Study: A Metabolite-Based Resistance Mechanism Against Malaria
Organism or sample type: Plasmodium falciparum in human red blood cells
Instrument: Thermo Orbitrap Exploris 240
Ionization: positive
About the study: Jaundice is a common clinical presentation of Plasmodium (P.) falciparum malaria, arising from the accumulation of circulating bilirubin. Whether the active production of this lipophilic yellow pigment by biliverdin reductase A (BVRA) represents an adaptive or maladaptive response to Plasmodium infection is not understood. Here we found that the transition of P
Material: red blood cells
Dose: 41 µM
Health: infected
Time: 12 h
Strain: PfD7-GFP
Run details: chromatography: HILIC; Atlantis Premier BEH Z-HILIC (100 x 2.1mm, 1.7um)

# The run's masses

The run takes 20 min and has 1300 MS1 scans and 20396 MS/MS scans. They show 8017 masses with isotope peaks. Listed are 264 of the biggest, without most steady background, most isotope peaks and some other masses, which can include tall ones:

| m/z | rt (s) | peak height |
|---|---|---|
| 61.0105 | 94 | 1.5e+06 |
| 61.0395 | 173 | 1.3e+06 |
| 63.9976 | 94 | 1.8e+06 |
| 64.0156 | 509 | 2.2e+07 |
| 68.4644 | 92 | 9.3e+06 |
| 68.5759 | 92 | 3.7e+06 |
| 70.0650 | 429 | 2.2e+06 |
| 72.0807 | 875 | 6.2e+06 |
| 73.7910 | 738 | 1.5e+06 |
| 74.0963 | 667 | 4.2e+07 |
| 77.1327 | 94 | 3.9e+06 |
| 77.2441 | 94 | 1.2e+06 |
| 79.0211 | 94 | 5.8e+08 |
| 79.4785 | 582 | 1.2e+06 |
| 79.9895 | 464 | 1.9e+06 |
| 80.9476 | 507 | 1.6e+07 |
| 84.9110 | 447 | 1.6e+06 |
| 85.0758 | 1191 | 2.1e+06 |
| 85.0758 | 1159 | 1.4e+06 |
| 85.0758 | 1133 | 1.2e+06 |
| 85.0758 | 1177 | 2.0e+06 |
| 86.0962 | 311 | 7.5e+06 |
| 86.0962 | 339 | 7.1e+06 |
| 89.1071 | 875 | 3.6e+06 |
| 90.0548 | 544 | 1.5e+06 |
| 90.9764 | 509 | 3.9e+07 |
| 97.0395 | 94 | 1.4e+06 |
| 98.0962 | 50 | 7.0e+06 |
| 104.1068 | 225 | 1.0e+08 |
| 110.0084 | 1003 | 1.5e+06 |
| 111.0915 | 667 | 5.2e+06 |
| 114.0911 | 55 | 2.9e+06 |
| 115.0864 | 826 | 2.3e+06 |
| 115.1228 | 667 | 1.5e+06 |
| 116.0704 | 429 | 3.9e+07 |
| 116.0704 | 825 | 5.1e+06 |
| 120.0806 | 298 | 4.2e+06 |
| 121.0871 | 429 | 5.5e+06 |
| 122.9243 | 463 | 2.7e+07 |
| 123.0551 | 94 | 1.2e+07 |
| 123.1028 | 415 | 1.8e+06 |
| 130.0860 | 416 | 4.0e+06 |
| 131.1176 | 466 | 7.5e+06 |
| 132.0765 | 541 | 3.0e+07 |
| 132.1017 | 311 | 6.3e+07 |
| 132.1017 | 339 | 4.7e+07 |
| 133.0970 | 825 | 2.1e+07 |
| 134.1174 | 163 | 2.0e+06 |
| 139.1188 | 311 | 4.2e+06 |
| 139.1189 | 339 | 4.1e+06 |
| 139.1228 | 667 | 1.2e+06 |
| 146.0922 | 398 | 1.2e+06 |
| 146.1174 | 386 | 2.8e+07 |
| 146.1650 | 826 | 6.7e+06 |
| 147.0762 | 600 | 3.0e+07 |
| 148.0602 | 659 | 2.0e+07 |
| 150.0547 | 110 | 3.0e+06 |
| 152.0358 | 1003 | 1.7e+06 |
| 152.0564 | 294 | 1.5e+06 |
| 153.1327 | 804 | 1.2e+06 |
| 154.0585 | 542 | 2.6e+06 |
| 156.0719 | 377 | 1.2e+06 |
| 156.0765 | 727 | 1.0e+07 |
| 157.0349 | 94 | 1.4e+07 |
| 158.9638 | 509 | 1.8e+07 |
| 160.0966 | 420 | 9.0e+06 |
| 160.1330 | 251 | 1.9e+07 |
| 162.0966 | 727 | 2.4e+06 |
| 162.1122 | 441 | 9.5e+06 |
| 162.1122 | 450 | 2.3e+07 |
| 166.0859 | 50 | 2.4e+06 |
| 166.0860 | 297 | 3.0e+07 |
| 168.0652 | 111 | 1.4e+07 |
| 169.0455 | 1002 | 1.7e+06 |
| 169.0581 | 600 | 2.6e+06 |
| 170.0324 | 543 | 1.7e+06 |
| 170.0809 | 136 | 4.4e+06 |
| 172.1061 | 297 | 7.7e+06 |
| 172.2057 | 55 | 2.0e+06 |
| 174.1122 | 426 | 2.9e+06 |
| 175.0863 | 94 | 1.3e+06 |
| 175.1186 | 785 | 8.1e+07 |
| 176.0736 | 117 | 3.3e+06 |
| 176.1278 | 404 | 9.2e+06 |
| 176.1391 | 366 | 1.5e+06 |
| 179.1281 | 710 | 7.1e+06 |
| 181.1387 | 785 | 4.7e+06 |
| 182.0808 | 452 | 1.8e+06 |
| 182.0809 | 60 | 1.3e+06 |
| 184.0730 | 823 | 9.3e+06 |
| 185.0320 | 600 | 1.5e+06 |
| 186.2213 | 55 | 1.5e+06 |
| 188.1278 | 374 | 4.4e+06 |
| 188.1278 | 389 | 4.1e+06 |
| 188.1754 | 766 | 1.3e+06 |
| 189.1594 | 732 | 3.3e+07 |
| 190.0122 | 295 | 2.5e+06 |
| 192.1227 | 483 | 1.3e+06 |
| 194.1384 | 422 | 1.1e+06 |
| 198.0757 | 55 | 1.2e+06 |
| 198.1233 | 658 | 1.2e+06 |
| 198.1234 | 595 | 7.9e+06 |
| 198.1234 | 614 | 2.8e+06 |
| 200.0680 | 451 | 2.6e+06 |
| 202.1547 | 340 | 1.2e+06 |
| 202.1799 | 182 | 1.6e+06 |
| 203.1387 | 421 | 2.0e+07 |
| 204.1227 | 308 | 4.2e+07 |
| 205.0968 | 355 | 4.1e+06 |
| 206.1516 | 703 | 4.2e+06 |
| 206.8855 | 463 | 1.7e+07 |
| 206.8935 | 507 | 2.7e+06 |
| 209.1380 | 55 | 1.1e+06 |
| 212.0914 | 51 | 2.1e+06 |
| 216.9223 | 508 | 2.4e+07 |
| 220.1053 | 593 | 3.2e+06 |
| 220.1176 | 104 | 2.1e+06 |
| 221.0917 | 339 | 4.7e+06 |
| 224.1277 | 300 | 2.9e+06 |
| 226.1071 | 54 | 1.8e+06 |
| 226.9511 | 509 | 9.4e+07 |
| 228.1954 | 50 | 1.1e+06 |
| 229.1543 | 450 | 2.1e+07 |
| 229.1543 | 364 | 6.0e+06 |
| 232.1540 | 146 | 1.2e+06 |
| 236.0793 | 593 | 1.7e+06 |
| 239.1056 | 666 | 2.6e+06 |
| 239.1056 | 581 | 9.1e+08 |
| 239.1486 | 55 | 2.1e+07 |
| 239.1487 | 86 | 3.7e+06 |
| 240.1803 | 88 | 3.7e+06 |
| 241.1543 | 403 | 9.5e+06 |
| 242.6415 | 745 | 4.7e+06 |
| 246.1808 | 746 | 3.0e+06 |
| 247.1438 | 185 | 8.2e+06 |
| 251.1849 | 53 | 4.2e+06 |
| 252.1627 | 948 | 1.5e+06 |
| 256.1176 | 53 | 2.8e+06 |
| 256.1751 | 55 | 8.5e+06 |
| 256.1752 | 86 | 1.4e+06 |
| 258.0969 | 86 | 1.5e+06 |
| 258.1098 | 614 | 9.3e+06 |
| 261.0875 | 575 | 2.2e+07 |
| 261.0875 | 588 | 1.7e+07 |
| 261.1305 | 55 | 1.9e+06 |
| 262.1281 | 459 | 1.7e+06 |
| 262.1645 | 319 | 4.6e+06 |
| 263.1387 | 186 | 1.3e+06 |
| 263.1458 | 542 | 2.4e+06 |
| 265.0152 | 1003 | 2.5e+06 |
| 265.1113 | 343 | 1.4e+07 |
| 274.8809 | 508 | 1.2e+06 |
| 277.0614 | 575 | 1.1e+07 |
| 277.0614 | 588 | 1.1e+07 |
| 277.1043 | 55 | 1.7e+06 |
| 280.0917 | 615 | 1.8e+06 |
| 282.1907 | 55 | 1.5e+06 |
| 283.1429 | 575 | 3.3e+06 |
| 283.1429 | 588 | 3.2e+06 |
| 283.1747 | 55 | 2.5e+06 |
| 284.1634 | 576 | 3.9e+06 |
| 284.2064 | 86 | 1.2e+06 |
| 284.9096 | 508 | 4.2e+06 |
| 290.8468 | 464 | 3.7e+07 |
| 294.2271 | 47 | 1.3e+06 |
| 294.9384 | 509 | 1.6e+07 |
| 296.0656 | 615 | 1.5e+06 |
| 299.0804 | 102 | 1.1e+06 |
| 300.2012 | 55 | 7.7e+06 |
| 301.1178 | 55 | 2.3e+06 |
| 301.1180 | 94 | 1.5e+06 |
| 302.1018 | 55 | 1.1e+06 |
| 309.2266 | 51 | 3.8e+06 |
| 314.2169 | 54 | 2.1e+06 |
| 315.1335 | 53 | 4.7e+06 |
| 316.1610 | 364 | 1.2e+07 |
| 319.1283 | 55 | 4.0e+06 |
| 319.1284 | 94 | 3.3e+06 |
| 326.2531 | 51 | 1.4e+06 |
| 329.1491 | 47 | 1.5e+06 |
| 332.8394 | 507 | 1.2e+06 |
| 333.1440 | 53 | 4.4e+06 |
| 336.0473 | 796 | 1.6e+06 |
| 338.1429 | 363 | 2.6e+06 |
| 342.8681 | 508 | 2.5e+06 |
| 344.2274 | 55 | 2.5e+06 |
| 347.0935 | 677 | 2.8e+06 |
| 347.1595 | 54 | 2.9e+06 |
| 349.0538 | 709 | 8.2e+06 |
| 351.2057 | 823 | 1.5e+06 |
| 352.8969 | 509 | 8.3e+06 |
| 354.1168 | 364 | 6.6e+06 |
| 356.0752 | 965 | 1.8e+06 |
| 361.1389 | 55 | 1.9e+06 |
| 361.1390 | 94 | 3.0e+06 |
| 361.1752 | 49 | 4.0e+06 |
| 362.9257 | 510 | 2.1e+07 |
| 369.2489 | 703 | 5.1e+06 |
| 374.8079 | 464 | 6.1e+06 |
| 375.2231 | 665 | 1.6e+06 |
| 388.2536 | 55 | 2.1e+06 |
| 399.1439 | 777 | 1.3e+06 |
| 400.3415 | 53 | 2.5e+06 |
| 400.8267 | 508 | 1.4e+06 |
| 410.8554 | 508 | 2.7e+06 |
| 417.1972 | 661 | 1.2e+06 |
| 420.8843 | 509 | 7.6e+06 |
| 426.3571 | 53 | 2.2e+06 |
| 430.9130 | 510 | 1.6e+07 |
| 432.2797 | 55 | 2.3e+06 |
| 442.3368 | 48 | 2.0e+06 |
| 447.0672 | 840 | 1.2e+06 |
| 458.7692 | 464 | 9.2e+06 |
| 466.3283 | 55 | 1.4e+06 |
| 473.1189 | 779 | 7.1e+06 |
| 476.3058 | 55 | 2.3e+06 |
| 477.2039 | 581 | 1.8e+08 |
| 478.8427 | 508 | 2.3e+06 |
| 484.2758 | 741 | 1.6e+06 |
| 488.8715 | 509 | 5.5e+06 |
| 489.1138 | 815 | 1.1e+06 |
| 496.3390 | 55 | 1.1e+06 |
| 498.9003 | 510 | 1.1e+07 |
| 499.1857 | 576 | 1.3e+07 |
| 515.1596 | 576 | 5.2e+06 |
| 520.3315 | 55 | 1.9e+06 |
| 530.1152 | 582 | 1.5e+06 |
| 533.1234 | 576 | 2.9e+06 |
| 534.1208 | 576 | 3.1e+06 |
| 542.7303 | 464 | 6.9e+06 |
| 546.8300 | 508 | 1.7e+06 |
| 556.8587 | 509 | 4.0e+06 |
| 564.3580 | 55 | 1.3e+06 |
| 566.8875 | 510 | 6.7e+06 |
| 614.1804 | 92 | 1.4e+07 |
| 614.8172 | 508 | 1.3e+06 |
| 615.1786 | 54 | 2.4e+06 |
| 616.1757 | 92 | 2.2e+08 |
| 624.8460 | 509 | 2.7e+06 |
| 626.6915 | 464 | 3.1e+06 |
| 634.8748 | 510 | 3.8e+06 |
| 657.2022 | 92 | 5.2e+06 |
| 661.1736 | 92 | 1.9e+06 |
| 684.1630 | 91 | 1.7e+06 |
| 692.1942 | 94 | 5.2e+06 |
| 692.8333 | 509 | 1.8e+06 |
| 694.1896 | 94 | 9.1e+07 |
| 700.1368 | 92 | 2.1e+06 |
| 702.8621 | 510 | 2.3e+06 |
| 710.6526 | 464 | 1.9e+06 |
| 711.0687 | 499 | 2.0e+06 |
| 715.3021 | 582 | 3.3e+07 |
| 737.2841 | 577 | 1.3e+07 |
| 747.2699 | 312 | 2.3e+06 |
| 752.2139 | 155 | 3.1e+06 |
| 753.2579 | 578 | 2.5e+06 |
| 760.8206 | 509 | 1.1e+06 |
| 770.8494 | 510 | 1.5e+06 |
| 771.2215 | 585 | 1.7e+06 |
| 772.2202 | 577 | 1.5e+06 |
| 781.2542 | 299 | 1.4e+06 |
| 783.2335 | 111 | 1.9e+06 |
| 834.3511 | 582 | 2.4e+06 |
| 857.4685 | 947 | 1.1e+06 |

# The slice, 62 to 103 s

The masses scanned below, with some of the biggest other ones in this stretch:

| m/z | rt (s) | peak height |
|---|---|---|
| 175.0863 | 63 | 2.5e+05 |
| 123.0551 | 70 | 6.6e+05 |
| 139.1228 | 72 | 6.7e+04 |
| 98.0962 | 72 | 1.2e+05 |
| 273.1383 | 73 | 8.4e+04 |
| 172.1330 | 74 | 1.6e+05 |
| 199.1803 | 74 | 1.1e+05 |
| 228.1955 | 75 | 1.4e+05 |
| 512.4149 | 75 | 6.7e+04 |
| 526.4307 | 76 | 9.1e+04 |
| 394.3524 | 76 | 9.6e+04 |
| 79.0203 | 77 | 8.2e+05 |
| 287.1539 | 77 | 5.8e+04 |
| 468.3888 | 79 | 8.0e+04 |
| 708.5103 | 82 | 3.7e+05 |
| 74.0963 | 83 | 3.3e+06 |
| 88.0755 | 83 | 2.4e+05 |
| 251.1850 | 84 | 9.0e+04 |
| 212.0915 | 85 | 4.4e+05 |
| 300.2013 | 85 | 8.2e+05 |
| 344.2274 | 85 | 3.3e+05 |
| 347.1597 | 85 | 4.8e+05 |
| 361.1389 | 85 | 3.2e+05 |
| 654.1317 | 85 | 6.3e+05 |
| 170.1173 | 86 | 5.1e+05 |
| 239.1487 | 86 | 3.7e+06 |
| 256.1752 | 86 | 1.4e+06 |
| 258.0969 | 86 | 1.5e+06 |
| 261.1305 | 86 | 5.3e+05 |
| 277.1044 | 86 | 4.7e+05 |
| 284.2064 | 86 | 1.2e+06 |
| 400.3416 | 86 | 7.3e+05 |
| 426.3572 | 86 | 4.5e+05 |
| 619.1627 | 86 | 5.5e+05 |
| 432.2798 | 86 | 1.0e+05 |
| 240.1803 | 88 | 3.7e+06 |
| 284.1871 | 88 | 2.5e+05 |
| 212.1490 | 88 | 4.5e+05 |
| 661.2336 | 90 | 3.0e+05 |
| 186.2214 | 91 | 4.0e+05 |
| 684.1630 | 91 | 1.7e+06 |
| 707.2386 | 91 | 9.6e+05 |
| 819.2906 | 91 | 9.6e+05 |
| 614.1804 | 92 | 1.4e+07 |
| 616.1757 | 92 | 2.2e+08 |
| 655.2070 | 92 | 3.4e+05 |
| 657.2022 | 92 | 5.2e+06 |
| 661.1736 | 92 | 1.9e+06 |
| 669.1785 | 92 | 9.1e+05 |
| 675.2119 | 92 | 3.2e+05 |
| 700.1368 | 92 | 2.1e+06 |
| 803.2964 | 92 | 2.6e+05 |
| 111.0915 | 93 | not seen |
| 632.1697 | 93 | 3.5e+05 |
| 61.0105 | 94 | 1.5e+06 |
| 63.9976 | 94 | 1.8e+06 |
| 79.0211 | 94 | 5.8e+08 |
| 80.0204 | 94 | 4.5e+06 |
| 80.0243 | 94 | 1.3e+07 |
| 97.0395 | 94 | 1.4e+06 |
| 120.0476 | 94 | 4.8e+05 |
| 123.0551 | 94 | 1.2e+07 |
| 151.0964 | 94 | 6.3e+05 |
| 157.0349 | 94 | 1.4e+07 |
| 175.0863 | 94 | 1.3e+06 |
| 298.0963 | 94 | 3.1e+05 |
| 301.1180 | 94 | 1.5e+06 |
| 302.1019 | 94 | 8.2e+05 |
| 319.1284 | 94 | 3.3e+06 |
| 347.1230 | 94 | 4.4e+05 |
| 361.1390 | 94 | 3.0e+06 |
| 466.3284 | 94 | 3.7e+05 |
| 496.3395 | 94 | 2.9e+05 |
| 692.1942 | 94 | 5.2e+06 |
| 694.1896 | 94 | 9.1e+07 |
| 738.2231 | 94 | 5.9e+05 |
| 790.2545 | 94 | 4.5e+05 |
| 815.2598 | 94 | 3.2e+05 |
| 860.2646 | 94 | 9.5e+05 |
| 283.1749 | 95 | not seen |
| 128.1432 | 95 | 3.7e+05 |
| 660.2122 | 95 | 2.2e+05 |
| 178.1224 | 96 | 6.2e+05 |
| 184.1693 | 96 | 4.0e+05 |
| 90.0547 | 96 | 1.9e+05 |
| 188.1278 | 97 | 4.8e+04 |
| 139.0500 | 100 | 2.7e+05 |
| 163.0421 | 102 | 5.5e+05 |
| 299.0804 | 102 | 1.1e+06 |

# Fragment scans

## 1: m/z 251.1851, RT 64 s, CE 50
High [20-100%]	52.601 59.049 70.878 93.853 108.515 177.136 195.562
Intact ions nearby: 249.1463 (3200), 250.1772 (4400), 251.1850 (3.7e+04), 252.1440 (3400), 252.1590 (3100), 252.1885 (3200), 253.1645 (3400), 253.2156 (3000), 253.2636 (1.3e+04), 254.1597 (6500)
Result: Ion formula probably C12H27O5+. Some main peaks are unassigned, so the spectrum may be mixed.

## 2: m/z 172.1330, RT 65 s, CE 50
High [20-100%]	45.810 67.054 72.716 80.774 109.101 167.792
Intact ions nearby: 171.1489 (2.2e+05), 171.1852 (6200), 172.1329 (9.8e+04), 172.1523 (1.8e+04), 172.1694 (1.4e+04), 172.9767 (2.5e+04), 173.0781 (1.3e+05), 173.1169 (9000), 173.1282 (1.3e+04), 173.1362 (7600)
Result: Fragment formulas: 109.101 C8H13+, 67.054 C5H7+. The ion is C9H18NO2+. Some main peaks are unassigned, so the spectrum may be mixed.

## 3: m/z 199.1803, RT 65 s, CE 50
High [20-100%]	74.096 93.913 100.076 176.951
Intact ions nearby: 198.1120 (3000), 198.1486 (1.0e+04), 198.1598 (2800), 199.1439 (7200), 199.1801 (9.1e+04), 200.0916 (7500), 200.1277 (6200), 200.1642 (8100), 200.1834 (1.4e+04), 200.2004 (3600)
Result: Assigned product ions: 100.076 C5H10NO+, 74.096 C4H12N+. Ion C11H23N2O+, likely [M+H]+ of C11H22N2O; structure open. Class: Organic carbonic acids and derivatives.
Structure candidates for C11H22N2O [M+H]+, most likely first: 3-cyclohexyl-1,1-diethylurea, CCN(CC)C(=O)NC1CCCCC1, p=0.37; none of these, p=0.63

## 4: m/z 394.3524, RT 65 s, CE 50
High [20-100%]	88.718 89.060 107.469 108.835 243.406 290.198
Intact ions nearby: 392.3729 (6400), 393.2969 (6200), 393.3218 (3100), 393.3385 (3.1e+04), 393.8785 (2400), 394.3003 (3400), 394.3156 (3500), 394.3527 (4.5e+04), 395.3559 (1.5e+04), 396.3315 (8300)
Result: The ion is C21H48NO5+. A better scan would help confirm this. Some main peaks are unassigned, so the spectrum may be mixed.

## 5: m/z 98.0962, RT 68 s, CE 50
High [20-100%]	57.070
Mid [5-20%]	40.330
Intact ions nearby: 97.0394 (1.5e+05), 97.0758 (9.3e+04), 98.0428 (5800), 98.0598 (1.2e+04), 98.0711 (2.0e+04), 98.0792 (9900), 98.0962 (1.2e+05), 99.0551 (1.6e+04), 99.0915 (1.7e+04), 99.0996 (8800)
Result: The ion is C6H12N+. A better scan would help confirm this.

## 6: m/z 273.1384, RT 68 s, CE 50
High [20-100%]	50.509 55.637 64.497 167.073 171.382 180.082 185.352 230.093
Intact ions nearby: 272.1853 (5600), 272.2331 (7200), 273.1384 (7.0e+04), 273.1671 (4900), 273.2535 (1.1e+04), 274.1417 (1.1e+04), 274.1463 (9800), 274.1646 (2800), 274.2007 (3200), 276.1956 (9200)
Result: Ion formula probably C19H17N2+. Some main peaks are unassigned, so the spectrum may be mixed.

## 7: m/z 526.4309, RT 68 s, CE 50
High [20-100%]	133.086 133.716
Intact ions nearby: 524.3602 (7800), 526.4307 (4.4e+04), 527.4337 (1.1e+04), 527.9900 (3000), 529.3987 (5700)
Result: Tentatively CCCCCCCCCCCCCOCCOCCOCCOCCOCCOCCOCCO or a related isomer (C27H56O8, [M+NH4]+). Class: Organooxygen compounds. A better scan would help confirm this.

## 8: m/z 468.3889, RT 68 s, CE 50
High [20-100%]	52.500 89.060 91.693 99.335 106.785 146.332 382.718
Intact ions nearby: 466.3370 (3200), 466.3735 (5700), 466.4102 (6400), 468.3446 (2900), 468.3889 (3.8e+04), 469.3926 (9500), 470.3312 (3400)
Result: Ion formula probably C24H54NO7+. A better scan would help confirm this. Some main peaks are unassigned, so the spectrum may be mixed.

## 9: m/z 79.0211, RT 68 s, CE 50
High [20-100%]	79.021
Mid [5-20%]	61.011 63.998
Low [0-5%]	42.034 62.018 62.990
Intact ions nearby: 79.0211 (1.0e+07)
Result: Assigned product ions: 62.990 CH3OS+, 61.011 C2H5S+. [M+H]+ of C2H6OS, probably Dimethyl sulfoxide, C[S+](C)[O-].
Structure candidates for C2H6OS [M+H]+, most likely first: Dimethyl sulfoxide, C[S+](C)[O-], p=0.77; none of these, p=0.23

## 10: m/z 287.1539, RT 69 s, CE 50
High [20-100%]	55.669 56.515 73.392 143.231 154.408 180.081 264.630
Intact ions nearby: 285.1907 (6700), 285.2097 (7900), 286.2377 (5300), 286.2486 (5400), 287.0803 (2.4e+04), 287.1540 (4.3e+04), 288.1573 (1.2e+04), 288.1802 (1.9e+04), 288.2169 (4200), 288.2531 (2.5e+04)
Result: Ion formula probably C20H19N2+. A better scan would help confirm this. Some main peaks are unassigned, so the spectrum may be mixed.

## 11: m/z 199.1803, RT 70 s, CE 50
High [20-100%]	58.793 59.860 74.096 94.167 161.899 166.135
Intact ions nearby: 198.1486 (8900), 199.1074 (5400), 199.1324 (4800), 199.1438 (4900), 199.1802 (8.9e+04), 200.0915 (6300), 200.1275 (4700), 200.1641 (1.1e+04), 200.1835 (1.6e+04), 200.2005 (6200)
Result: Ion C11H23N2O+, likely [M+H]+ of C11H22N2O; structure open. Class: Organic carbonic acids and derivatives. A better scan would help confirm this.
Structure candidates for C11H22N2O [M+H]+, most likely first: 3-cyclohexyl-1,1-diethylurea, CCN(CC)C(=O)NC1CCCCC1, p=0.37; none of these, p=0.63

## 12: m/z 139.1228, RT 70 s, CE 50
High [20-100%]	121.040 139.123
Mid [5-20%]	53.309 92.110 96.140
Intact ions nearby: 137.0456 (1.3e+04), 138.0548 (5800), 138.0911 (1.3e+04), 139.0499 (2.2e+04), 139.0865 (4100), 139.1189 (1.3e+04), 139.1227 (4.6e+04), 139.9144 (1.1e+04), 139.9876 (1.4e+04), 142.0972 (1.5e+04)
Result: The ion is C8H15N2+. A better scan would help confirm this.

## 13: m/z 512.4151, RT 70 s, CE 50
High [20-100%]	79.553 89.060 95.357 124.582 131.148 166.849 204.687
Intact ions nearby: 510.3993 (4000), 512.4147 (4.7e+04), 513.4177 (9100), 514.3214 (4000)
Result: Ion formula probably C26H58NO8+. Some main peaks are unassigned, so the spectrum may be mixed.

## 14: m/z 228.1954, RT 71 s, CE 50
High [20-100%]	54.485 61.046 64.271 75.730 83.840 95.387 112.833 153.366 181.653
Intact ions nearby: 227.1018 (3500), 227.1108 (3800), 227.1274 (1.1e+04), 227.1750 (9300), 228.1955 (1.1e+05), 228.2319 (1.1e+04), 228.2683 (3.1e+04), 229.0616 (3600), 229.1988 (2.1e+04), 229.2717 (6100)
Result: The ion is C13H26NO2+. A better scan would help confirm this. Some main peaks are unassigned, so the spectrum may be mixed.

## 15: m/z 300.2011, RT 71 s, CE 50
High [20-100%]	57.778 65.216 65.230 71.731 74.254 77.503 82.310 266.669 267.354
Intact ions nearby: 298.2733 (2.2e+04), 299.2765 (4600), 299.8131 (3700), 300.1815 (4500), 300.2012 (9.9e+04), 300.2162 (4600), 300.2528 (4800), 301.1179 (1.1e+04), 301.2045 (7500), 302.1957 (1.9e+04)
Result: The ion is C12H30NO7+. A better scan would help confirm this. Some main peaks are unassigned, so the spectrum may be mixed.

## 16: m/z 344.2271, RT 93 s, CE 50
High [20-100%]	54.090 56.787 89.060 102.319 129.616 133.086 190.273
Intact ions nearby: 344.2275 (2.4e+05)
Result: Fragment formulas: 133.086 C6H13O3+, 89.060 C4H9O2+. C14H30O8, seen as [M+NH4]+; assigned to heptaethylene glycol, OCCOCCOCCOCCOCCOCCOCCO. Some main peaks are unassigned, so the spectrum may be mixed.

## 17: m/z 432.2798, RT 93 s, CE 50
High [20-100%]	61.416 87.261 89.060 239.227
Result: The ion is C18H42NO10+. A better scan would help confirm this.

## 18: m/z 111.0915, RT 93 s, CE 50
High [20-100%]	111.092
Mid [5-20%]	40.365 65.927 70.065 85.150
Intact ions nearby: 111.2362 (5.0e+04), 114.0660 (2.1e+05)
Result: The ion is C6H11N2+. A better scan would help confirm this.

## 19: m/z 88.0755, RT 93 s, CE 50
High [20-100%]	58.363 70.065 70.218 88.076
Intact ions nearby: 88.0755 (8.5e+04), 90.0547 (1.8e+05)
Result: The ion is C4H10NO+. A better scan would help confirm this.

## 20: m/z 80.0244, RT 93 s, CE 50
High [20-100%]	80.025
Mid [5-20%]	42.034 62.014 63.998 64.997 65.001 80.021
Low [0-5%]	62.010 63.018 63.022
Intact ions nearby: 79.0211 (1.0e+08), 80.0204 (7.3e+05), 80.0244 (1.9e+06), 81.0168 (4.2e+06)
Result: The ion is C2H7OS+. What was isolated is the M+1 isotope of that ion.

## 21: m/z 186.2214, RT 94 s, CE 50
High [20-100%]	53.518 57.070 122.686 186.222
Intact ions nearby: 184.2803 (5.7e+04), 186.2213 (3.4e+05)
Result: The ion is C12H28N+. Class: Organonitrogen compounds. A better scan would help confirm this.

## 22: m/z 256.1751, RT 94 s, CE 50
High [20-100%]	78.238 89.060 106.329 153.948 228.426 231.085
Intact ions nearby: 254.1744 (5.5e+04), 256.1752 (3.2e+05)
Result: Ion formula probably C10H26NO6+. A better scan would help confirm this. Some main peaks are unassigned, so the spectrum may be mixed.

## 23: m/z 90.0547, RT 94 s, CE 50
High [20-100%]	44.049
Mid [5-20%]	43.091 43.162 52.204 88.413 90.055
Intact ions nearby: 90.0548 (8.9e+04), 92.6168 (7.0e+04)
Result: Ion C3H8NO2+, likely [M+H]+ of C3H7NO2; structure open. A better scan would help confirm this.
Structure candidates for C3H7NO2 [M+H]+, most likely first: Alanine, CC(N)C(=O)O, p=0.31; none of these, p=0.69

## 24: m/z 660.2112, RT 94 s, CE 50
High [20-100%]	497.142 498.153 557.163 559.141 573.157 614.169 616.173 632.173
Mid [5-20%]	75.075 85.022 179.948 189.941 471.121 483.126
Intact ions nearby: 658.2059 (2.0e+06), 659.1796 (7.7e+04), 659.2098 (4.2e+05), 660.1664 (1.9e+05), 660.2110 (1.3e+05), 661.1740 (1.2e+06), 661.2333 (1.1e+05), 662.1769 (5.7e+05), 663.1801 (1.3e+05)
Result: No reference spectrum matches. Formula: undetermined. The spectrum may be mixed.

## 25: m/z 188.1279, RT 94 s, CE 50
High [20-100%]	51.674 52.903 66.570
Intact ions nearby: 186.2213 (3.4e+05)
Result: Ion formula probably C9H18NO3+. Another ion of the same compound would help confirm this. Some main peaks are unassigned, so the spectrum may be mixed.

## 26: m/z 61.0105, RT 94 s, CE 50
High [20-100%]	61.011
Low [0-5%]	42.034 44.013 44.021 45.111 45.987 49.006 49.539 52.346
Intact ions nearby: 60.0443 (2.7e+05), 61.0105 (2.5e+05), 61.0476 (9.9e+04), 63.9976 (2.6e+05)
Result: Ion formula probably C2H5S+. Another ion of the same compound would help confirm this.

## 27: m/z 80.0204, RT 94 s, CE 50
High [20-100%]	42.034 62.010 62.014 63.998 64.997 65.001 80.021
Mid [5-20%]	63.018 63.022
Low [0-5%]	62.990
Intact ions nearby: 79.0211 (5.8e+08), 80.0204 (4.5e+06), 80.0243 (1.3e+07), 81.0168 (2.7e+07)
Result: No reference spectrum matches. Formula: undetermined. Mass differences fit H2O to 62.010. The spectrum may be mixed.

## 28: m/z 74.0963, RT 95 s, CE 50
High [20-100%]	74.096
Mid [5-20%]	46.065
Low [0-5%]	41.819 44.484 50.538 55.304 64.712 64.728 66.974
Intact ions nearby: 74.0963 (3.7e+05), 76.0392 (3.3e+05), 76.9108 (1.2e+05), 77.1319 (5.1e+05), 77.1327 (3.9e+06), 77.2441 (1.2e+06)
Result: The ion is C4H12N+. A better scan would help confirm this.

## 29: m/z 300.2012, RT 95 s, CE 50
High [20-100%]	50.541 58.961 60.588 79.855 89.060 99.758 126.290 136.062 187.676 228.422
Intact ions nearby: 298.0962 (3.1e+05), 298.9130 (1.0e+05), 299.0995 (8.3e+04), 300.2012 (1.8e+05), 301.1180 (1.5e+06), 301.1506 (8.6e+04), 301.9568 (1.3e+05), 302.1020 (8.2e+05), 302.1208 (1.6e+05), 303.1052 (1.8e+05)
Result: The ion is C12H30NO7+. A better scan would help confirm this. Some main peaks are unassigned, so the spectrum may be mixed.

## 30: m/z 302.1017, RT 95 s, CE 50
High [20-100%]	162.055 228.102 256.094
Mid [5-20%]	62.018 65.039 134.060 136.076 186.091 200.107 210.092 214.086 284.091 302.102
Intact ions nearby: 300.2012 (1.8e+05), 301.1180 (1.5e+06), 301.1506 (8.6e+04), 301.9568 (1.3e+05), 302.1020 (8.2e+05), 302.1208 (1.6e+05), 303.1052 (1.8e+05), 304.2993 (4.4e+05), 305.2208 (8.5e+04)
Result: Assigned product ions: 228.102 C14H14NO2+, 162.055 C9H8NO2+. Ion C16H16NO5+, likely [M+H]+ of C16H15NO5; structure open.

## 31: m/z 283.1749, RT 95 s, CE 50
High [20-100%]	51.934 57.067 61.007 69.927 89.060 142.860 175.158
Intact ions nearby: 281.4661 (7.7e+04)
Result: The ion is C12H27O7+. A better scan would help confirm this. Some main peaks are unassigned, so the spectrum may be mixed.

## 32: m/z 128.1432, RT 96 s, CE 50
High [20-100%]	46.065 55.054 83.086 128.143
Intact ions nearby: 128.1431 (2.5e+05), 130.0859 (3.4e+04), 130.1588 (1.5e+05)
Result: Peaks explained: 83.086 C6H11+, 55.054 C4H7+, 46.065 C2H8N+. Ion C8H18N+, likely [M+H]+ of C8H17N; structure open.
Structure candidates for C8H17N [M+H]+, most likely first: N,N-Dimethylcyclohexanamine, CN(C)C1CCCCC1, p=0.30; N-Ethylcyclohexylamine, CCNC1CCCCC1, p=0.08; none of these, p=0.62

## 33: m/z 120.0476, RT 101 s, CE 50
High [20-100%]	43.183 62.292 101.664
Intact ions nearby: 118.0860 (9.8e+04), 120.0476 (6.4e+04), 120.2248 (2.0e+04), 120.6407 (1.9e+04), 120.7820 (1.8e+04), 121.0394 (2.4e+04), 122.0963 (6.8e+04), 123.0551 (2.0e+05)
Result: The ion is C4H10NOS+. Another ion of the same compound would help confirm this. Some main peaks are unassigned, so the spectrum may be mixed.

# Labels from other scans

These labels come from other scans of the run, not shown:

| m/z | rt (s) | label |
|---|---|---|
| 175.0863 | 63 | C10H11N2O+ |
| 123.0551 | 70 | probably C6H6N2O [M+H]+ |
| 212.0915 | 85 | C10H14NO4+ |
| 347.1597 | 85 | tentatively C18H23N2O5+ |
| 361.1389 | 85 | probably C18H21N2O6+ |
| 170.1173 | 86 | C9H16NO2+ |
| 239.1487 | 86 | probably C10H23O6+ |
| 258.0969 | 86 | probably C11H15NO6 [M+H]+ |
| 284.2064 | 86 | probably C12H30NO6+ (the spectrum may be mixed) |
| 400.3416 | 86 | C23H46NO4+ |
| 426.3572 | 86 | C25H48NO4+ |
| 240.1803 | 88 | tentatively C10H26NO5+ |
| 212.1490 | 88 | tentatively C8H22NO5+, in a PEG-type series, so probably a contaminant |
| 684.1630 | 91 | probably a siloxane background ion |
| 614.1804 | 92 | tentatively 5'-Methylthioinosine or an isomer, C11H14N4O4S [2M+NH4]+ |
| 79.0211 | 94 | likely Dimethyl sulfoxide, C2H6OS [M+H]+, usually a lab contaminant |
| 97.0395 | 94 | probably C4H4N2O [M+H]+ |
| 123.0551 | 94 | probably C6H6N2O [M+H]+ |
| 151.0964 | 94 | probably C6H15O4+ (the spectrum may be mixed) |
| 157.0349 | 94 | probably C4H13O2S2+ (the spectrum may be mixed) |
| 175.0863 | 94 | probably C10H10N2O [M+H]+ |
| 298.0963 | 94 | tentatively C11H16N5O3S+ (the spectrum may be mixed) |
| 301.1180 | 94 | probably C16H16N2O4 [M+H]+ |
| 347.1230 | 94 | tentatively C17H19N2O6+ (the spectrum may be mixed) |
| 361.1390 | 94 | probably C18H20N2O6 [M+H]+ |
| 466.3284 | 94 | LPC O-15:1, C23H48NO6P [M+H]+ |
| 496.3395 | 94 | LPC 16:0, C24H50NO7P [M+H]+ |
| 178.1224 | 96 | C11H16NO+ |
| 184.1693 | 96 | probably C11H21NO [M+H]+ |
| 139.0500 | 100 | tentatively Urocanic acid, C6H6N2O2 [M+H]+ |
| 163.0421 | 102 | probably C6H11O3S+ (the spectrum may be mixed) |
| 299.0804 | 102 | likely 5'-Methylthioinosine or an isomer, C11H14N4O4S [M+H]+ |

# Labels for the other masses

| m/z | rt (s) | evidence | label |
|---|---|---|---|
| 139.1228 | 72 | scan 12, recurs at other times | probably C8H15N2+ (perhaps background, or a peak's tail) |
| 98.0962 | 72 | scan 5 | probably C6H12N+ |
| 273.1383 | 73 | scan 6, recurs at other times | tentatively C19H17N2+ (the spectrum may be mixed) (perhaps background, or a peak's tail) |
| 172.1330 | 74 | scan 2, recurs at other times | probably C9H18NO2+ (the spectrum may be mixed) (perhaps background, or a peak's tail) |
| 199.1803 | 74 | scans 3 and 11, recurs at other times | probably C11H22N2O [M+H]+ (perhaps background, or a peak's tail) |
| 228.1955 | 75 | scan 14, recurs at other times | probably C13H26NO2+ (the spectrum may be mixed) (perhaps background, or a peak's tail) |
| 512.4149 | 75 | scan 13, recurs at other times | tentatively C26H58NO8+ (the spectrum may be mixed) (perhaps background, or a peak's tail) |
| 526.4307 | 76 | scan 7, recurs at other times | tentatively CCCCCCCCCCCCCOCCOCCOCCOCCOCCOCCOCCO or an isomer, C27H56O8 [M+NH4]+, usually a lab contaminant (perhaps background, or a peak's tail) |
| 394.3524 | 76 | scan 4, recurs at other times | probably C21H48NO5+ (the spectrum may be mixed) (perhaps background, or a peak's tail) |
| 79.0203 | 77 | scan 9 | likely Dimethyl sulfoxide, C2H6OS [M+H]+, usually a lab contaminant |
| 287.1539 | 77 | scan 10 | tentatively C20H19N2+ (the spectrum may be mixed) |
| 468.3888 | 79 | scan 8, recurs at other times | tentatively C24H54NO7+ (the spectrum may be mixed) (perhaps background, or a peak's tail) |
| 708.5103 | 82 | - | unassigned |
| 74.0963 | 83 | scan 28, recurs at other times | probably C4H12N+ (perhaps background, or a peak's tail) |
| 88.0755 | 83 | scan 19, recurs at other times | probably C4H10NO+ (perhaps background, or a peak's tail) |
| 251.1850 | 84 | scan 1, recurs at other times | tentatively C12H27O5+ (the spectrum may be mixed) (perhaps background, or a peak's tail) |
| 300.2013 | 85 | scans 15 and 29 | probably C12H30NO7+ (the spectrum may be mixed), in a PEG-type series, so probably a contaminant |
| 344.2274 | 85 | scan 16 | likely heptaethylene glycol, C14H30O8 [M+NH4]+ (the spectrum may be mixed), usually a lab contaminant |
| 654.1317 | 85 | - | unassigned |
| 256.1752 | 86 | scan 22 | tentatively C10H26NO6+ (the spectrum may be mixed), which with 261.1305 and 277.1044 fits [M+NH4]+ of C10H22O6, in a PEG-type series, so probably a contaminant |
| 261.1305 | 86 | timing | probably [M+Na]+ of the molecule that gives 256.1752 (tentatively C10H22O6), in a PEG-type series, so probably a contaminant |
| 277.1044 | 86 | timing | probably [M+K]+ of the molecule that gives 256.1752 (tentatively C10H22O6), in a PEG-type series, so probably a contaminant |
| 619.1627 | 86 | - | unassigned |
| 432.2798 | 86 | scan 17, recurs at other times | probably C18H42NO10+ (perhaps background, or a peak's tail) |
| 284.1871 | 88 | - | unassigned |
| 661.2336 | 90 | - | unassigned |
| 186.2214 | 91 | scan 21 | probably C12H28N+ |
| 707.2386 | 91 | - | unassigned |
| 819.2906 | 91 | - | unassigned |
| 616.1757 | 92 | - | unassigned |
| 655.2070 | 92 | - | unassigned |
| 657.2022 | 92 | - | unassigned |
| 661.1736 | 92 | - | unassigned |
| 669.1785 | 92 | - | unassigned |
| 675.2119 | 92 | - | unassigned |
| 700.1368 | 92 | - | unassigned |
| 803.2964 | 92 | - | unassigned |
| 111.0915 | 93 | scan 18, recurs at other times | probably C6H11N2+ (not in the survey scan, so doubtful) (perhaps background, or a peak's tail) |
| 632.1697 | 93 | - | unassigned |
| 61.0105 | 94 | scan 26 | tentatively C2H5S+ |
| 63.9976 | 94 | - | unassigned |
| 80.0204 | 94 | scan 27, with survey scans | probably an isotope peak of 79.0211 |
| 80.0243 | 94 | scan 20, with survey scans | probably an isotope peak of 79.0211 |
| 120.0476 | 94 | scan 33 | probably C4H10NOS+ (the spectrum may be mixed) |
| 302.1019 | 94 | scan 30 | probably C16H15NO5 [M+H]+ |
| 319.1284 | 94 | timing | probably [M+NH4]+ of the molecule that gives 302.1019 (C16H15NO5) |
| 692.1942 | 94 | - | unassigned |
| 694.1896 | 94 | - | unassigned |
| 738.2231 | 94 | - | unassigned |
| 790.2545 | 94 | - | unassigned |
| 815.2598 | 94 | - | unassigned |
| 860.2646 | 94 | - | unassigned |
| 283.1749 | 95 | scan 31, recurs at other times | probably C12H27O7+ (the spectrum may be mixed) (not in the survey scan, so doubtful) (perhaps background, or a peak's tail) |
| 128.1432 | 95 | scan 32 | probably C8H17N [M+H]+ |
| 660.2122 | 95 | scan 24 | unassigned |
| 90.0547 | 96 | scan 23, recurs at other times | probably C3H7NO2 [M+H]+ (perhaps background, or a peak's tail) |
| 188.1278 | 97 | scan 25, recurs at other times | tentatively C9H18NO3+ (the spectrum may be mixed) (perhaps background, or a peak's tail) |

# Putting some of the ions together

- At 86 s, 3 masses probably come from one molecule, C10H22O6, in a PEG-type series, so probably a contaminant: 256.1752 [M+NH4]+, 261.1305 [M+Na]+ and 277.1044 [M+K]+.
- At 94 s, 2 masses probably come from one molecule, C16H15NO5: 302.1019 [M+H]+ and 319.1284 [M+NH4]+.